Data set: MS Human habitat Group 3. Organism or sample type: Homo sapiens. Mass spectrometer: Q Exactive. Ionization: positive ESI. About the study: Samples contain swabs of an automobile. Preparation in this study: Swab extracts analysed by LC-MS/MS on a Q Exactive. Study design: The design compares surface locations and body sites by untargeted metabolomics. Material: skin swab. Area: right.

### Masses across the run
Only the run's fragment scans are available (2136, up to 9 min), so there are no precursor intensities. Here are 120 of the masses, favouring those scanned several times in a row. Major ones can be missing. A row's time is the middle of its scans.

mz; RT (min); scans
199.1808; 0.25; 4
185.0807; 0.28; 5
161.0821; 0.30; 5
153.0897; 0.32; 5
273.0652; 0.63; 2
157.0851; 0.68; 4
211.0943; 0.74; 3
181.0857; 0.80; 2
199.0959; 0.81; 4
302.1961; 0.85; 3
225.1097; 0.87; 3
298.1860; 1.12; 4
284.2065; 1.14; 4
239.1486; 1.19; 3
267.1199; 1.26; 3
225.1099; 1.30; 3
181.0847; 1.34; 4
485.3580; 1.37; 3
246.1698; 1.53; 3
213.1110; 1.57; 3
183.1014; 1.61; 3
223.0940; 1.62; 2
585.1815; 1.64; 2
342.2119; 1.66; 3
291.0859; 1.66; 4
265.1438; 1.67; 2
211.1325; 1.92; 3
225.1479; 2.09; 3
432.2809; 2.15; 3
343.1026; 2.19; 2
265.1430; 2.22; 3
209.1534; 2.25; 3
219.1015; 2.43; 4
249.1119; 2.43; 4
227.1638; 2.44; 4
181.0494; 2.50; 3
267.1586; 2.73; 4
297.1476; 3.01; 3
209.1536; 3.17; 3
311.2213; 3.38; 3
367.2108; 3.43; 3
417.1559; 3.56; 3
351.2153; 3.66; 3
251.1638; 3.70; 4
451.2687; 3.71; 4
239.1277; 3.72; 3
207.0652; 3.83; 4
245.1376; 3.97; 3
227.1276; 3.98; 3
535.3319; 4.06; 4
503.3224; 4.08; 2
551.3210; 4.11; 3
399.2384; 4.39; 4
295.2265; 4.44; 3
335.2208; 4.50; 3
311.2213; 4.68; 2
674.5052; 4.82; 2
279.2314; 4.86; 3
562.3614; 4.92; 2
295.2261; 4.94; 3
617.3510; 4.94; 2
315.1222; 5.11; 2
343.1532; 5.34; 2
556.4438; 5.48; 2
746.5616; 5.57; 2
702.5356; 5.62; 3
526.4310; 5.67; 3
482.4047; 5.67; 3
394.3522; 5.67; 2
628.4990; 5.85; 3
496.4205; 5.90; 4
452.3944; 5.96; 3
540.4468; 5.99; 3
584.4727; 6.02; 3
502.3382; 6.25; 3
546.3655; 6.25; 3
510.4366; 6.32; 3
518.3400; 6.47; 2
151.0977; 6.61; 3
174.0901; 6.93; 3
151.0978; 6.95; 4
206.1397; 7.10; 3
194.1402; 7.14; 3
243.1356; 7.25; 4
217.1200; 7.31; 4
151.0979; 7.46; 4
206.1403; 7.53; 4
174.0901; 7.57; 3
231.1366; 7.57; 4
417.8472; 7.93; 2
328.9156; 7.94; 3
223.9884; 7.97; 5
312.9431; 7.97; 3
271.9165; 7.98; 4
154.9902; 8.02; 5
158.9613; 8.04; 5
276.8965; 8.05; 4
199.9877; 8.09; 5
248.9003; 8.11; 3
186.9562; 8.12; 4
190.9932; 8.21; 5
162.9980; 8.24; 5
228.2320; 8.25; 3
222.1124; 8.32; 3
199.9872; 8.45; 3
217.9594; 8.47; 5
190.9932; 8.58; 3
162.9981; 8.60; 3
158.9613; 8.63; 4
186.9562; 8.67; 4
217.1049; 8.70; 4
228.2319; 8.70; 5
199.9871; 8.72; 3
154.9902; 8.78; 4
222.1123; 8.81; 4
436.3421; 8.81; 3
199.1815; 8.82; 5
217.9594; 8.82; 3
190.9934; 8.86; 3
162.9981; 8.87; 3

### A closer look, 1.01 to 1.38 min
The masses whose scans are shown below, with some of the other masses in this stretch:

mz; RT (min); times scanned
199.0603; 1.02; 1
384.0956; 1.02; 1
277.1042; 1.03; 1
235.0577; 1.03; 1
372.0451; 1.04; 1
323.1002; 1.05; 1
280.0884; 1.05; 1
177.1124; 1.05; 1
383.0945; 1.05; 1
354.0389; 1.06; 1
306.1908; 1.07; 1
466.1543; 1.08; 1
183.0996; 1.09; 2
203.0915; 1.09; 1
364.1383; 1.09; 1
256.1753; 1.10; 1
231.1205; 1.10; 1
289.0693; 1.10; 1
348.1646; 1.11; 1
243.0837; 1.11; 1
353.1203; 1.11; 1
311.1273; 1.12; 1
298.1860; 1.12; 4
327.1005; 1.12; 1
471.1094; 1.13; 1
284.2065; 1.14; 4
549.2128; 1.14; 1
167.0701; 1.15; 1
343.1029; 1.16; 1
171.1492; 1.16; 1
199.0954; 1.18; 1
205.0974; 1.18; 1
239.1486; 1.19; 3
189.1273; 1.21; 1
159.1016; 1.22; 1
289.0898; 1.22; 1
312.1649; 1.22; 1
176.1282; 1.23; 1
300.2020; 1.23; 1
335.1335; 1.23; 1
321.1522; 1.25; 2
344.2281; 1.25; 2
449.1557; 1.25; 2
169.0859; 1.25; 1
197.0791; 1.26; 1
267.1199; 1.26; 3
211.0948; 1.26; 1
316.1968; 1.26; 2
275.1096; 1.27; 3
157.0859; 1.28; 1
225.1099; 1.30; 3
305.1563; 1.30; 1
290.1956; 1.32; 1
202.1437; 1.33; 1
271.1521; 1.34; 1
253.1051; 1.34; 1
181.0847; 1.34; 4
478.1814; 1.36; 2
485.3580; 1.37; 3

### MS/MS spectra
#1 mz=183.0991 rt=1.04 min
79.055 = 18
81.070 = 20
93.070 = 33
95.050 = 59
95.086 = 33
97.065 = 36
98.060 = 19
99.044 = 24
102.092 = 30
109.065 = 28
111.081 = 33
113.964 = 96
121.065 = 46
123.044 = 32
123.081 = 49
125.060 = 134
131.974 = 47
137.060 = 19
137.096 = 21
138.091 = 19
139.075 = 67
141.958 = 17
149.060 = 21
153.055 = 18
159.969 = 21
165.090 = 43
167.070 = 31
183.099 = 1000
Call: Neutral losses: H2O to 165.090. Low-mass fragments fit 138.091 C8H12NO+, 125.060 C7H9O2+, 123.044 C7H7O2+, 111.081 C7H11O+, 109.065 C7H9O+.

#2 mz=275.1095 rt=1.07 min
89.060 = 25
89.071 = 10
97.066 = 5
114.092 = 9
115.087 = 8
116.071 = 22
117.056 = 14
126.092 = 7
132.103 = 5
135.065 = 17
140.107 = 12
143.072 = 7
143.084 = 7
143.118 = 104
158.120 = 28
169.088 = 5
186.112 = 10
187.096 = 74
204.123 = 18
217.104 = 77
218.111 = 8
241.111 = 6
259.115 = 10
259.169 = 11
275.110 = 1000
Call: Best ion formula, uncertain: C10H20NaO7+. This scan alone may not settle the call.

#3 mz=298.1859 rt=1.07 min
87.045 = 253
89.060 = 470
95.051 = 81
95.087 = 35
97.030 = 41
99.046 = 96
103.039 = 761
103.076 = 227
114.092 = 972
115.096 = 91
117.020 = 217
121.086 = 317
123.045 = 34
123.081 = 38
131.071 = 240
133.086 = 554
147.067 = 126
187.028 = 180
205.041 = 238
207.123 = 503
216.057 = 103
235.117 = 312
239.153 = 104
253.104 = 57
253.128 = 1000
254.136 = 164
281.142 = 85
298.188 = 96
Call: The ion is C12H28NO7+. This scan alone may not settle the call. Confidence 0.93.
Peaks:
m/z 87.045 C4H7O2+
m/z 89.060 C4H9O2+
m/z 103.039 C4H7O3+
m/z 103.076 C5H11O2+
m/z 121.086 C5H13O3+
m/z 131.071 C6H11O3+
m/z 207.123 C9H19O5+ (loss of C3H9NO2)
m/z 235.117 C10H19O6+
m/z 253.128 C10H21O7+ (loss of C2H7N)
m/z 298.188 C12H28NO7+ precursor

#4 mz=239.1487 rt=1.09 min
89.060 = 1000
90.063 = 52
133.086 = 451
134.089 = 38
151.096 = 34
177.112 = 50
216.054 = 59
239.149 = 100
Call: The ion is C10H23O6+. Confidence 1.00. Likely class: Organooxygen compounds. May be an in-source fragment.
Peaks:
m/z 89.060 C4H9O2+
m/z 177.112 C8H17O4+ (loss of C2H6O2)
m/z 239.149 C10H23O6+ precursor

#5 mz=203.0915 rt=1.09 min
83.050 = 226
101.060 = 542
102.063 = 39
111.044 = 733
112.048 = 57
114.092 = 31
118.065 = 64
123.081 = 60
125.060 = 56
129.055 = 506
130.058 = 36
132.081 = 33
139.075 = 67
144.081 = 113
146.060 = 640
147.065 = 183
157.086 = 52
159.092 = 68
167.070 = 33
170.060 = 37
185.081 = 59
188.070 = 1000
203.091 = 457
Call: Best ion formula, uncertain: C9H15O5+. Confidence 0.62.
Peaks:
m/z 83.050 C5H7O+
m/z 101.060 C5H9O2+
m/z 111.044 C6H7O2+ (loss of C3H8O3)
m/z 123.081 C8H11O+ (loss of CH4O4)
m/z 125.060 C7H9O2+ (loss of C2H6O3)
m/z 129.055 C6H9O3+ (loss of C3H6O2)
m/z 139.075 C8H11O2+ (loss of CH2O2 + H2O)
m/z 157.086 C8H13O3+ (loss of CH2O2)
m/z 185.081 C9H13O4+ (loss of H2O)
m/z 203.091 C9H15O5+ precursor

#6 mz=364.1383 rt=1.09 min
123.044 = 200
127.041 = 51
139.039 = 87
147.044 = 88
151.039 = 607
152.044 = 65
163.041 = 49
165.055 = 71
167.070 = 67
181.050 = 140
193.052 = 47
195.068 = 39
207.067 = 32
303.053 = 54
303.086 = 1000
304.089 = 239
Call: Best ion formula, uncertain: C18H22NO7+. Confidence 0.53.
Peaks:
m/z 123.044 C7H7O2+
m/z 139.039 C7H7O3+
m/z 147.044 C9H7O2+
m/z 151.039 C8H7O3+
m/z 165.055 C9H9O3+
m/z 167.070 C9H11O3+
m/z 181.050 C9H9O4+
m/z 303.086 C16H15O6+ (loss of C2H7NO)

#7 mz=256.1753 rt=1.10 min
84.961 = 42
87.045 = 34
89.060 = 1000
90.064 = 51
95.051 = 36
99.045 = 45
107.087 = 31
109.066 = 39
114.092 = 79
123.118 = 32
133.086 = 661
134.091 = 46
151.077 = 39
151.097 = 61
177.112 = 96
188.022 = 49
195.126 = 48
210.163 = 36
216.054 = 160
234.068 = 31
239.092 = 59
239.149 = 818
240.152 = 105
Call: [M+NH4]+ of C10H22O6; best candidate, uncertain: pentaethylene glycol, OCCOCCOCCOCCOCCO. Confidence 0.52.
Peaks:
m/z 89.060 C4H9O2+
m/z 99.045 C5H7O2+
m/z 151.097 C6H15O4+
m/z 177.112 C8H17O4+
m/z 239.149 C10H23O6+ (loss of NH3)
Chance of each structure for C10H22O6 [M+NH4]+:
0.52 pentaethylene glycol, OCCOCCOCCOCCOCCO
0.48 other

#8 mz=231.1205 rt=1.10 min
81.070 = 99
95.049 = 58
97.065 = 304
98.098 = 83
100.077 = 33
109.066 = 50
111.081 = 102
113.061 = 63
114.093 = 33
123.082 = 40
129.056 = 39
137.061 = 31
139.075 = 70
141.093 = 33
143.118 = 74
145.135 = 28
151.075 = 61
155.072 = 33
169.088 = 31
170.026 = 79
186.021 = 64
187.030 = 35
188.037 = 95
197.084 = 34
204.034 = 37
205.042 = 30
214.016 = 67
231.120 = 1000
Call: The ion is C9H20NaO5+. Another ion of the same compound would help confirm this.

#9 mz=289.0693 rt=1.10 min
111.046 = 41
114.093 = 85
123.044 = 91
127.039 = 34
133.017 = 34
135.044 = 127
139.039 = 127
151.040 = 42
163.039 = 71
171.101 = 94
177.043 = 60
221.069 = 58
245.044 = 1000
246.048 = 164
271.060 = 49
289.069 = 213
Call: Low-mass fragments fit 139.039 C7H7O3+, 123.044 C7H7O2+.

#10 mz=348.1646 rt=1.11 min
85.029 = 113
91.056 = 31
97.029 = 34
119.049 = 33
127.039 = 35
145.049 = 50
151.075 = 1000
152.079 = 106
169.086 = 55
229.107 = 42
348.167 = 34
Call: Level 3: C15H22O8 | [M+NH4]+ | Homovanillyl alcohol 4-O-glucoside or isomer | COc1cc(CCO)ccc1OC1OC(CO)C(O)C(O)C1O. Class: Organic oxygen compounds / Organooxygen compounds.
Peaks:
m/z 85.029 C4H5O2+
m/z 119.049 C8H7O+
m/z 145.049 C6H9O4+
m/z 151.075 C9H11O2+
m/z 169.086 C9H13O3+
m/z 229.107 C11H17O5+
m/z 348.167 C15H26NO8+ precursor

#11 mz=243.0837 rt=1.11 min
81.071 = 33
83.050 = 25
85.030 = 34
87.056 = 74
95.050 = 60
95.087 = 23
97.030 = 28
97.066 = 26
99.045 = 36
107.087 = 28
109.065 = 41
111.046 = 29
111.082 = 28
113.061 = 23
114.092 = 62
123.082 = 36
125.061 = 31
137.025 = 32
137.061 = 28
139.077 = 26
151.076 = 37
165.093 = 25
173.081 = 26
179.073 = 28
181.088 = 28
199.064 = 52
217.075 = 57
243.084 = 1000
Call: The ion is C9H16NaO6+. Another ion of the same compound would help confirm this.

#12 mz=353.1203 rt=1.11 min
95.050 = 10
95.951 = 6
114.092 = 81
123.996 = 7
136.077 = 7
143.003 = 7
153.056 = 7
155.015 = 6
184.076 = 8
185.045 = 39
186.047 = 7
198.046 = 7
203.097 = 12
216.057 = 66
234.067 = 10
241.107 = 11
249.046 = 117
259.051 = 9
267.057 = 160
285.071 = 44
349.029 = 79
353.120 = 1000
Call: Appears at about the same time as scan 10, and together they fit one molecule, C15H22O8, as [M+NH4]+ there and [M+Na]+ here. That would make the ion C15H22NaO8+.

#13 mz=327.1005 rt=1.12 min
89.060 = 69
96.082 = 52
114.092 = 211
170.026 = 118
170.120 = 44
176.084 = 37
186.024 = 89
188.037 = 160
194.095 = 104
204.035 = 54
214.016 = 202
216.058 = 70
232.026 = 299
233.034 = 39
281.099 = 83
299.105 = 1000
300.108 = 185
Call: Low-mass fragments fit 114.092 C6H12NO+, 89.060 C4H9O2+.

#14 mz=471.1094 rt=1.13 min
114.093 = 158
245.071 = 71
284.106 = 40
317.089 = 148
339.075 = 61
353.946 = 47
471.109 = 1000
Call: Best ion formula, uncertain: C18H24NaO13+. Another ion of the same compound would help confirm this.

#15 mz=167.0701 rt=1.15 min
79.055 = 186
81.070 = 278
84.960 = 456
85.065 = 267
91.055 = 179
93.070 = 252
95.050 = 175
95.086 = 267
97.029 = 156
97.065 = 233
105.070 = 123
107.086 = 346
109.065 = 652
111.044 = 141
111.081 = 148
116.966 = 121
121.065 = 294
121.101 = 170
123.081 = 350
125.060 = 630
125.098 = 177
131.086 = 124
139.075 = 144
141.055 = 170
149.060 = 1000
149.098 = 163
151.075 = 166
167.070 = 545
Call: The ion is C9H11O3+. Confidence 1.00.
Peaks:
m/z 79.055 C6H7+ (loss of C3H4O3)
m/z 81.070 C6H9+ (loss of C3H2O3)
m/z 85.065 C5H9O+ (loss of C4H2O2)
m/z 91.055 C7H7+ (loss of C2H4O3)
m/z 93.070 C7H9+ (loss of C2H2O3)
m/z 95.050 C6H7O+ (loss of C3H4O2)
m/z 95.086 C7H11+ (loss of C2O3)
m/z 97.029 C5H5O2+ (loss of C4H6O)
m/z 97.065 C6H9O+ (loss of C3H2O2)
m/z 105.070 C8H9+ (loss of CH2O3)
m/z 109.065 C7H9O+ (loss of C2H2O2)
m/z 111.044 C6H7O2+ (loss of C3H4O)
m/z 111.081 C7H11O+ (loss of C2O2)
m/z 121.065 C8H9O+ (loss of CH2O2)
m/z 123.081 C8H11O+ (loss of CO2)
m/z 125.060 C7H9O2+ (loss of C2H2O)
m/z 139.075 C8H11O2+ (loss of CO)
m/z 141.055 C7H9O3+ (loss of C2H2)
m/z 149.060 C9H9O2+ (loss of H2O)
m/z 167.070 C9H11O3+ precursor

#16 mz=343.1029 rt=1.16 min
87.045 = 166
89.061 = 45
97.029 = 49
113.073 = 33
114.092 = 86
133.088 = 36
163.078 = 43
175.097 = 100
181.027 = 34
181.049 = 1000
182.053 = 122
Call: Tentative formulas, best first: C16H15N4O5+, score 0.11. Neutral losses: C6H10O5 to 181.049. Low-mass fragments fit 114.092 C6H12NO+, 87.045 C4H7O2+.

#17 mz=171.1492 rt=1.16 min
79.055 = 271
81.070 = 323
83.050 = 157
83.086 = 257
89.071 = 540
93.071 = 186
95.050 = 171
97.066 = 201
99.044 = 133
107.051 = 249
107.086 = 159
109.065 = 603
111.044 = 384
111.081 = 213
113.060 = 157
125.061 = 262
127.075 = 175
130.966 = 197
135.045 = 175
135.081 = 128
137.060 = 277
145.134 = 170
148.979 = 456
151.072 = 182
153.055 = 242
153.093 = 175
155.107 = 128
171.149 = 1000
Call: Best ion formula, uncertain: C9H19N2O+. The call may need more than this one scan. Much of the strong signal is not assigned to this ion.

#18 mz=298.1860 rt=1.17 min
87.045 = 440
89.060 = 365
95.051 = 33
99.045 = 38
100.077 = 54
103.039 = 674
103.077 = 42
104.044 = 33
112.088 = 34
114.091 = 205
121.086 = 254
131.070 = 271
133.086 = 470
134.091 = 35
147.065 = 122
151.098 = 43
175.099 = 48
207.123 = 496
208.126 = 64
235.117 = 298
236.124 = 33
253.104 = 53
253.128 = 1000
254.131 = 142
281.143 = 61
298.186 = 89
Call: The ion is C12H28NO7+. Confidence 1.00. Likely class: Carboxylic acids and derivatives.
Peaks:
m/z 87.045 C4H7O2+
m/z 89.060 C4H9O2+
m/z 103.039 C4H7O3+
m/z 121.086 C5H13O3+
m/z 131.070 C6H11O3+
m/z 147.065 C6H11O4+
m/z 207.123 C9H19O5+ (loss of C3H9NO2)
m/z 235.117 C10H19O6+
m/z 253.128 C10H21O7+ (loss of C2H7N)
m/z 298.186 C12H28NO7+ precursor

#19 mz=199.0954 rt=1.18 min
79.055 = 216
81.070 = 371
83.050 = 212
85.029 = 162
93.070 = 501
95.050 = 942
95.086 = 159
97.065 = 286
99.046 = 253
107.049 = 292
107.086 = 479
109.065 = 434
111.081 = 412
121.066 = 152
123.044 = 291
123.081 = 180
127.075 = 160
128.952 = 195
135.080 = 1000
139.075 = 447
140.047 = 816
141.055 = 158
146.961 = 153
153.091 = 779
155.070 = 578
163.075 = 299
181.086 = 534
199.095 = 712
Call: Neutral losses: H2O to 181.086, CH2O2 to 153.091, C2H4O2 to 139.075, CH2O2 + H2O to 135.080. Low-mass fragments fit 155.070 C8H11O3+, 141.055 C7H9O3+, 135.080 C9H11O+, 127.075 C7H11O2+, 123.081 C8H11O+, 123.044 C7H7O2+, 111.081 C7H11O+, 109.065 C7H9O+, 107.086 C8H11+, 107.049 C7H7O+, 97.065 C6H9O+, 95.086 C7H11+, 95.050 C6H7O+, 93.070 C7H9+, 85.029 C4H5O2+, 83.050 C5H7O+, 81.070 C6H9+, 79.055 C6H7+.

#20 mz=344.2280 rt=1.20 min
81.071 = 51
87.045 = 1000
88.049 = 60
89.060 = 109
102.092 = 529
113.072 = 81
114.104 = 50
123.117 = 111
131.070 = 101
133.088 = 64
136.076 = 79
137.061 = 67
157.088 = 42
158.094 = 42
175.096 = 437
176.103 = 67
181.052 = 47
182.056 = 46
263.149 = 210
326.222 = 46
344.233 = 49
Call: Best ion formula, uncertain: C14H34NO8+. This scan alone may not settle the call. Confidence 0.77.
Peaks:
m/z 87.045 C4H7O2+
m/z 89.060 C4H9O2+
m/z 123.117 C9H15+
m/z 131.070 C6H11O3+
m/z 175.096 C8H15O4+
m/z 263.149 C12H23O6+

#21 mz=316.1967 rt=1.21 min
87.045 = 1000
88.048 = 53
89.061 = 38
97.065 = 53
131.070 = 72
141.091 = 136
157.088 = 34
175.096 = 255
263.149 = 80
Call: Best ion formula, uncertain: C12H30NO8+. Confidence 0.66.
Peaks:
m/z 87.045 C4H7O2+
m/z 97.065 C6H9O+
m/z 131.070 C6H11O3+
m/z 141.091 C8H13O2+
m/z 263.149 C12H23O6+ (loss of 2 H2O + NH3)

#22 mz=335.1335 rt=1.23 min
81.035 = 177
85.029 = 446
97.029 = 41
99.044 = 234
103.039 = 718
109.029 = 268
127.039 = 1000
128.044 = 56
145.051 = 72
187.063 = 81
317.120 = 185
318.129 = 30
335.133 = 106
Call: Ion C14H23O9+, likely [M+H]+ of C14H22O9; structure open. Confidence 0.75.
Peaks:
m/z 85.029 C4H5O2+
m/z 99.044 C5H7O2+
m/z 103.039 C4H7O3+
m/z 109.029 C6H5O2+
m/z 127.039 C6H7O3+
m/z 335.133 C14H23O9+ precursor

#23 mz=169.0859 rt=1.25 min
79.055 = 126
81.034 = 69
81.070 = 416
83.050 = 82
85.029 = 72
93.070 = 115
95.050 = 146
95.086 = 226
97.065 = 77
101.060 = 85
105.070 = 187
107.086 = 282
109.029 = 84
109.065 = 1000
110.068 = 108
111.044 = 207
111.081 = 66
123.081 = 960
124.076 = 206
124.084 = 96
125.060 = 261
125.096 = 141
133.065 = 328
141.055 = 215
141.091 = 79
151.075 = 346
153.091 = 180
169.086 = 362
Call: The ion is C9H13O3+. Confidence 1.00.
Peaks:
m/z 79.055 C6H7+ (loss of C3H6O3)
m/z 81.034 C5H5O+ (loss of C4H8O2)
m/z 81.070 C6H9+ (loss of C3H4O3)
m/z 83.050 C5H7O+ (loss of C4H6O2)
m/z 85.029 C4H5O2+ (loss of C5H8O)
m/z 93.070 C7H9+ (loss of C2H4O3)
m/z 95.050 C6H7O+ (loss of C3H6O2)
m/z 95.086 C7H11+ (loss of C2H2O3)
m/z 97.065 C6H9O+ (loss of C3H4O2)
m/z 101.060 C5H9O2+ (loss of C4H4O)
m/z 105.070 C8H9+ (loss of CH2O2 + H2O)
m/z 107.086 C8H11+ (loss of CH2O3)
m/z 109.029 C6H5O2+ (loss of C3H8O)
m/z 109.065 C7H9O+ (loss of C2H4O2)
m/z 111.044 C6H7O2+ (loss of C3H6O)
m/z 111.081 C7H11O+ (loss of C2H2O2)
m/z 123.081 C8H11O+ (loss of CH2O2)
m/z 125.060 C7H9O2+ (loss of C2H4O)
m/z 125.096 C8H13O+ (loss of CO2)
m/z 133.065 C9H9O+ (loss of 2 H2O)
m/z 141.055 C7H9O3+ (loss of C2H4)
m/z 141.091 C8H13O2+ (loss of CO)
m/z 151.075 C9H11O2+ (loss of H2O)
m/z 169.086 C9H13O3+ precursor

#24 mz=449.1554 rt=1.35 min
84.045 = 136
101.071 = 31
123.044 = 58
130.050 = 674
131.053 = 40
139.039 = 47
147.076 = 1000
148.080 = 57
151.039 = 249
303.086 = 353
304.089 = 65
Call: Ion C21H25N2O9+, likely [M+H]+ of C21H24N2O9; structure open. Confidence 0.88.
Peaks:
m/z 84.045 C4H6NO+
m/z 123.044 C7H7O2+
m/z 130.050 C5H8NO3+
m/z 139.039 C7H7O3+
m/z 147.076 C5H11N2O3+
m/z 151.039 C8H7O3+
m/z 303.086 C16H15O6+
Chance of each structure for C21H24N2O9 [M+H]+:
0.15 NC(=O)CCC(NCc1c(O)cc(O)c2c1OC(c1ccc(O)c(O)c1)C(O)C2)C(=O)O (in silico)
0.85 other

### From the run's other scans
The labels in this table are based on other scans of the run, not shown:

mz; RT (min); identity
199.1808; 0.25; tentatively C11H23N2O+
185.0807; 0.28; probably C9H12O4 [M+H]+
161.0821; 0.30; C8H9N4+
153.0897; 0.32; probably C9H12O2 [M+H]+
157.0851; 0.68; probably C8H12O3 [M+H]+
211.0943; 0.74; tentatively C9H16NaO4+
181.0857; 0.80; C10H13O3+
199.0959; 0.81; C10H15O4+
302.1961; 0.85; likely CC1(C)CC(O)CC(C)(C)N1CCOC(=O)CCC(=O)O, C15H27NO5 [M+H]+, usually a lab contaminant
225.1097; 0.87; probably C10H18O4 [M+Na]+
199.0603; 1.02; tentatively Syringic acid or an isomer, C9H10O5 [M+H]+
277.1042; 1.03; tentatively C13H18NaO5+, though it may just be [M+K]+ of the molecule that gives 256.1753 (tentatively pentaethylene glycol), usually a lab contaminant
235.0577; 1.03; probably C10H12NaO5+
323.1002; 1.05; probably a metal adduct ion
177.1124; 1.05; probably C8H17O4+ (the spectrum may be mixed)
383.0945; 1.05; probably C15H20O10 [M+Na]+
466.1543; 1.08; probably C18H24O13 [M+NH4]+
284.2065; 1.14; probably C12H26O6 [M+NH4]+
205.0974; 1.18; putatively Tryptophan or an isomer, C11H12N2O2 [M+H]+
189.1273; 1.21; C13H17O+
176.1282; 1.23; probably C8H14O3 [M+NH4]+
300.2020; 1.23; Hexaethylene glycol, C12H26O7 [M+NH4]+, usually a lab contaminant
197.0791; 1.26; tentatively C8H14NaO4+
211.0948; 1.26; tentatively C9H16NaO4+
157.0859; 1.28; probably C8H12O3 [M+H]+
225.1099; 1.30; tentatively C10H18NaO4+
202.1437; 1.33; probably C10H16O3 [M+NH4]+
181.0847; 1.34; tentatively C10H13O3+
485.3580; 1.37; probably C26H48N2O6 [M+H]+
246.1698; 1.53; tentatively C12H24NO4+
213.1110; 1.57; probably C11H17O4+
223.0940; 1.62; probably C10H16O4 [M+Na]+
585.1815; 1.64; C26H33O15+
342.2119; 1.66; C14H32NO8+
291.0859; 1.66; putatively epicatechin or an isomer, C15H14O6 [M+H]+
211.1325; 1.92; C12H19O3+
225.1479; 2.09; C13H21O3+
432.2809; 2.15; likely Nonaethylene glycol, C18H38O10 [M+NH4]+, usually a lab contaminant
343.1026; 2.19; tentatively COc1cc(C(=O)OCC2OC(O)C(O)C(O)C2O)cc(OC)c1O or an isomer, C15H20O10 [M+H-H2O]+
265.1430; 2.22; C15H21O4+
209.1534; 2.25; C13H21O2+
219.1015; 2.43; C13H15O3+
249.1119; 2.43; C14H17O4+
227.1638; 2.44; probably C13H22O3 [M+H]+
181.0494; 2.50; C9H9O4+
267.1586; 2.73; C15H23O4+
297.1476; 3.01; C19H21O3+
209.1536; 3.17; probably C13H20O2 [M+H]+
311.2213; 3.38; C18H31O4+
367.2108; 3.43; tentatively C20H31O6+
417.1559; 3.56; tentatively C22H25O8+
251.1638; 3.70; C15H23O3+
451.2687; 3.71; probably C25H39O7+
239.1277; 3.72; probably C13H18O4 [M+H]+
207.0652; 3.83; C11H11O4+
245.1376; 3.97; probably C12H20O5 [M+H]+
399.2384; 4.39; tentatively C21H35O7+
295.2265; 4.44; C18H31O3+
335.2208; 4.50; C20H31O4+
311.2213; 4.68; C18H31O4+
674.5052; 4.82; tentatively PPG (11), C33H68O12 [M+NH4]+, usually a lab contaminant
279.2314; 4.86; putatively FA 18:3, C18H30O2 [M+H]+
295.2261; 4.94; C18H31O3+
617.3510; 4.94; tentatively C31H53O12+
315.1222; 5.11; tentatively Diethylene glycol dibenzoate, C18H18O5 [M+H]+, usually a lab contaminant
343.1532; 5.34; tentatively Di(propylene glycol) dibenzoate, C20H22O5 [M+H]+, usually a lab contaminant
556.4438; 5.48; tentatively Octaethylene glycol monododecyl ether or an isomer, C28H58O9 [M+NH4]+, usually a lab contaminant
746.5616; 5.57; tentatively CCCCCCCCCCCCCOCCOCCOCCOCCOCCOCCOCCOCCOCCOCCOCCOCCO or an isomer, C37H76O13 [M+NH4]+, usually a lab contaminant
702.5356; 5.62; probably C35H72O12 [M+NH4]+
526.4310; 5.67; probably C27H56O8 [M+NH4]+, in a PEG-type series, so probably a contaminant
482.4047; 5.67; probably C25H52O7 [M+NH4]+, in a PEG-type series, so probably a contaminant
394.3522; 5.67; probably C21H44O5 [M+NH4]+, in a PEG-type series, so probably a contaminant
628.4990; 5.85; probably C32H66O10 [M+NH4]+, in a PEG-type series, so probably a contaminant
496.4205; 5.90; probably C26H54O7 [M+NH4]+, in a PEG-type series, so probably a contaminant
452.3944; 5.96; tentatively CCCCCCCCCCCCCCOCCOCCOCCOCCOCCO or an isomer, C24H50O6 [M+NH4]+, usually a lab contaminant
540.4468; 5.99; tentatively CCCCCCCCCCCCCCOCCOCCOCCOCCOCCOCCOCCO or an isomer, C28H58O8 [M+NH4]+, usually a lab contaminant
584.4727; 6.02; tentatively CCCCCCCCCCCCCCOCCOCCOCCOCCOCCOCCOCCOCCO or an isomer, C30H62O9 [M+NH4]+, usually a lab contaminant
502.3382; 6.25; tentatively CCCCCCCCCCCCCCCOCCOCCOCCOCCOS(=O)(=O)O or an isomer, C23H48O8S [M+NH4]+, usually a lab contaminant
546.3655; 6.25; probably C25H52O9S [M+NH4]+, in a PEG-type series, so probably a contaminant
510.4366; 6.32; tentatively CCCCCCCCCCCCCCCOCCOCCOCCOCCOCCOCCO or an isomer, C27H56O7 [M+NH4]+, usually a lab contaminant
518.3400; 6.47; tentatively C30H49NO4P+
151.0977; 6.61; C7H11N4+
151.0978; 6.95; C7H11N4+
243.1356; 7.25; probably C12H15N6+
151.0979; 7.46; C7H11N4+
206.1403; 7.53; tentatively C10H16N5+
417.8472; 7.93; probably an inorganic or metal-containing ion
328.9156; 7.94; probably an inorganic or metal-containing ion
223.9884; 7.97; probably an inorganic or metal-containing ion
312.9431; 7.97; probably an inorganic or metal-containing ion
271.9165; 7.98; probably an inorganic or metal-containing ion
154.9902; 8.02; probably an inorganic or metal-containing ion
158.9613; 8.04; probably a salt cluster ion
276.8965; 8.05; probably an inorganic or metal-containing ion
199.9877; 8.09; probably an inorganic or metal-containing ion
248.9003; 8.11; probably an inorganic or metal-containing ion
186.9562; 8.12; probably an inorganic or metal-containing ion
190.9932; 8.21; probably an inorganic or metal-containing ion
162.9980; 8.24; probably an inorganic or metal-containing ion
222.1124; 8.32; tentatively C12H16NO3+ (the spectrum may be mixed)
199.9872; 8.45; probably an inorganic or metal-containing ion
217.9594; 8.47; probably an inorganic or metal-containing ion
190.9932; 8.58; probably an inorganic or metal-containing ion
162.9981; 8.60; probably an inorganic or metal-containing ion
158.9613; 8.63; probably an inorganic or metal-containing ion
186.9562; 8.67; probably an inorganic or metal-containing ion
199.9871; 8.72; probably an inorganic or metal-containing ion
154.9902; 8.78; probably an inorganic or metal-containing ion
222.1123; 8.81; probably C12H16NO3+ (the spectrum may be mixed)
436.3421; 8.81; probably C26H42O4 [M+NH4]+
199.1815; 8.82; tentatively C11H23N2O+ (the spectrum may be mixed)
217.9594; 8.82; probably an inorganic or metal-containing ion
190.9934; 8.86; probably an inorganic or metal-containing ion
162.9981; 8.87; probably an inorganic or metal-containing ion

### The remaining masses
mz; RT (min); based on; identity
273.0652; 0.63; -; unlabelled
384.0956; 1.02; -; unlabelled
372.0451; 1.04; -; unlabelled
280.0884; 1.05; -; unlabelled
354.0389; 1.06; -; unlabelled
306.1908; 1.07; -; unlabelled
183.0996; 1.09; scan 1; unlabelled
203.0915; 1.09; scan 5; tentatively C9H15O5+
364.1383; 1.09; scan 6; tentatively C18H22NO7+
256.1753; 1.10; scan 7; tentatively pentaethylene glycol, C10H22O6 [M+NH4]+, usually a lab contaminant
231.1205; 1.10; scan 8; probably C9H20NaO5+
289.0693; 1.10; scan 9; unlabelled
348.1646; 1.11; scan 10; tentatively Homovanillyl alcohol 4-O-glucoside or an isomer, C15H22O8 [M+NH4]+
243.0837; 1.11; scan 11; probably C9H16NaO6+
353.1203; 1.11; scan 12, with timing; probably [M+Na]+ of the molecule that gives 348.1646 (tentatively Homovanillyl alcohol 4-O-glucoside or an isomer)
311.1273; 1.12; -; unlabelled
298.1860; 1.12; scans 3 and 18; probably C12H28NO7+
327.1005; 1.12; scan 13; unlabelled
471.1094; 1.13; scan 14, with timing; probably [M+Na]+ of the molecule that gives 466.1543 (C18H24O13)
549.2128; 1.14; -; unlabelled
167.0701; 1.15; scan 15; C9H11O3+
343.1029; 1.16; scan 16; unlabelled
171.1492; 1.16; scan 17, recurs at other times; tentatively C9H19N2O+ (the spectrum may be mixed) (perhaps background, or a peak's tail)
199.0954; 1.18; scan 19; unlabelled
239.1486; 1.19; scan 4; C10H23O6+, in a PEG-type series, so probably a contaminant
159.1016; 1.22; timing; probably [M+H]+ of the molecule that gives 176.1282 (C8H14O3)
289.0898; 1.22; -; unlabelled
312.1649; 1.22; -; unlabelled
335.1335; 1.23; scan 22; probably C14H22O9 [M+H]+
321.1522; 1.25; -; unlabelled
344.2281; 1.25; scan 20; tentatively C14H34NO8+
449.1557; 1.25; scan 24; probably C21H24N2O9 [M+H]+
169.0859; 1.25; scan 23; C9H13O3+
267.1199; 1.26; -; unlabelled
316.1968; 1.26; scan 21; tentatively C12H30NO8+
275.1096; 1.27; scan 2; tentatively C10H20NaO7+
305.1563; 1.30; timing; probably [M+Na]+ of the molecule that gives 300.2020 (Hexaethylene glycol), usually a lab contaminant
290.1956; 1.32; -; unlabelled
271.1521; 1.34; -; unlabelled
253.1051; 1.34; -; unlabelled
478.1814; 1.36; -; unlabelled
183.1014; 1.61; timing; probably [M+H-H2O]+ of the molecule that gives 223.0940 (C10H16O4)
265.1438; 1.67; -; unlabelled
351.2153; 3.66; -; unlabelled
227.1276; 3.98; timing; probably [M+H-H2O]+ of the molecule that gives 245.1376 (C12H20O5)
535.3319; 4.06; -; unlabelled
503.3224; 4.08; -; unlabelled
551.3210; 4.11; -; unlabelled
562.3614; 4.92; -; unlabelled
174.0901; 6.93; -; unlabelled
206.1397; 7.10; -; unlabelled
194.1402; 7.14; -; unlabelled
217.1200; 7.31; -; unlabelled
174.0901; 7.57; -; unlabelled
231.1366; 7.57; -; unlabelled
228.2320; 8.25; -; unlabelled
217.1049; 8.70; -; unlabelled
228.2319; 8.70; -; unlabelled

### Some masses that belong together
- At 1.08 min, 2 masses probably come from one molecule, C18H24O13: 466.1543 [M+NH4]+ and 471.1094 [M+Na]+.
- At 1.11 min, 2 masses probably come from one molecule, tentatively Homovanillyl alcohol 4-O-glucoside or an isomer (C15H22O8): 348.1646 [M+NH4]+ and 353.1203 [M+Na]+.
- At 1.23 min, 2 masses probably come from one molecule, C8H14O3: 176.1282 [M+NH4]+ and 159.1016 [M+H]+.
- At 1.23 min, 2 masses probably come from one molecule, Hexaethylene glycol (C12H26O7), usually a lab contaminant: 300.2020 [M+NH4]+ and 305.1563 [M+Na]+.
- At 1.62 min, 2 masses probably come from one molecule, C10H16O4: 223.0940 [M+Na]+ and 183.1014 [M+H-H2O]+.
- At 3.97 min, 2 masses probably come from one molecule, C12H20O5: 245.1376 [M+H]+ and 227.1276 [M+H-H2O]+.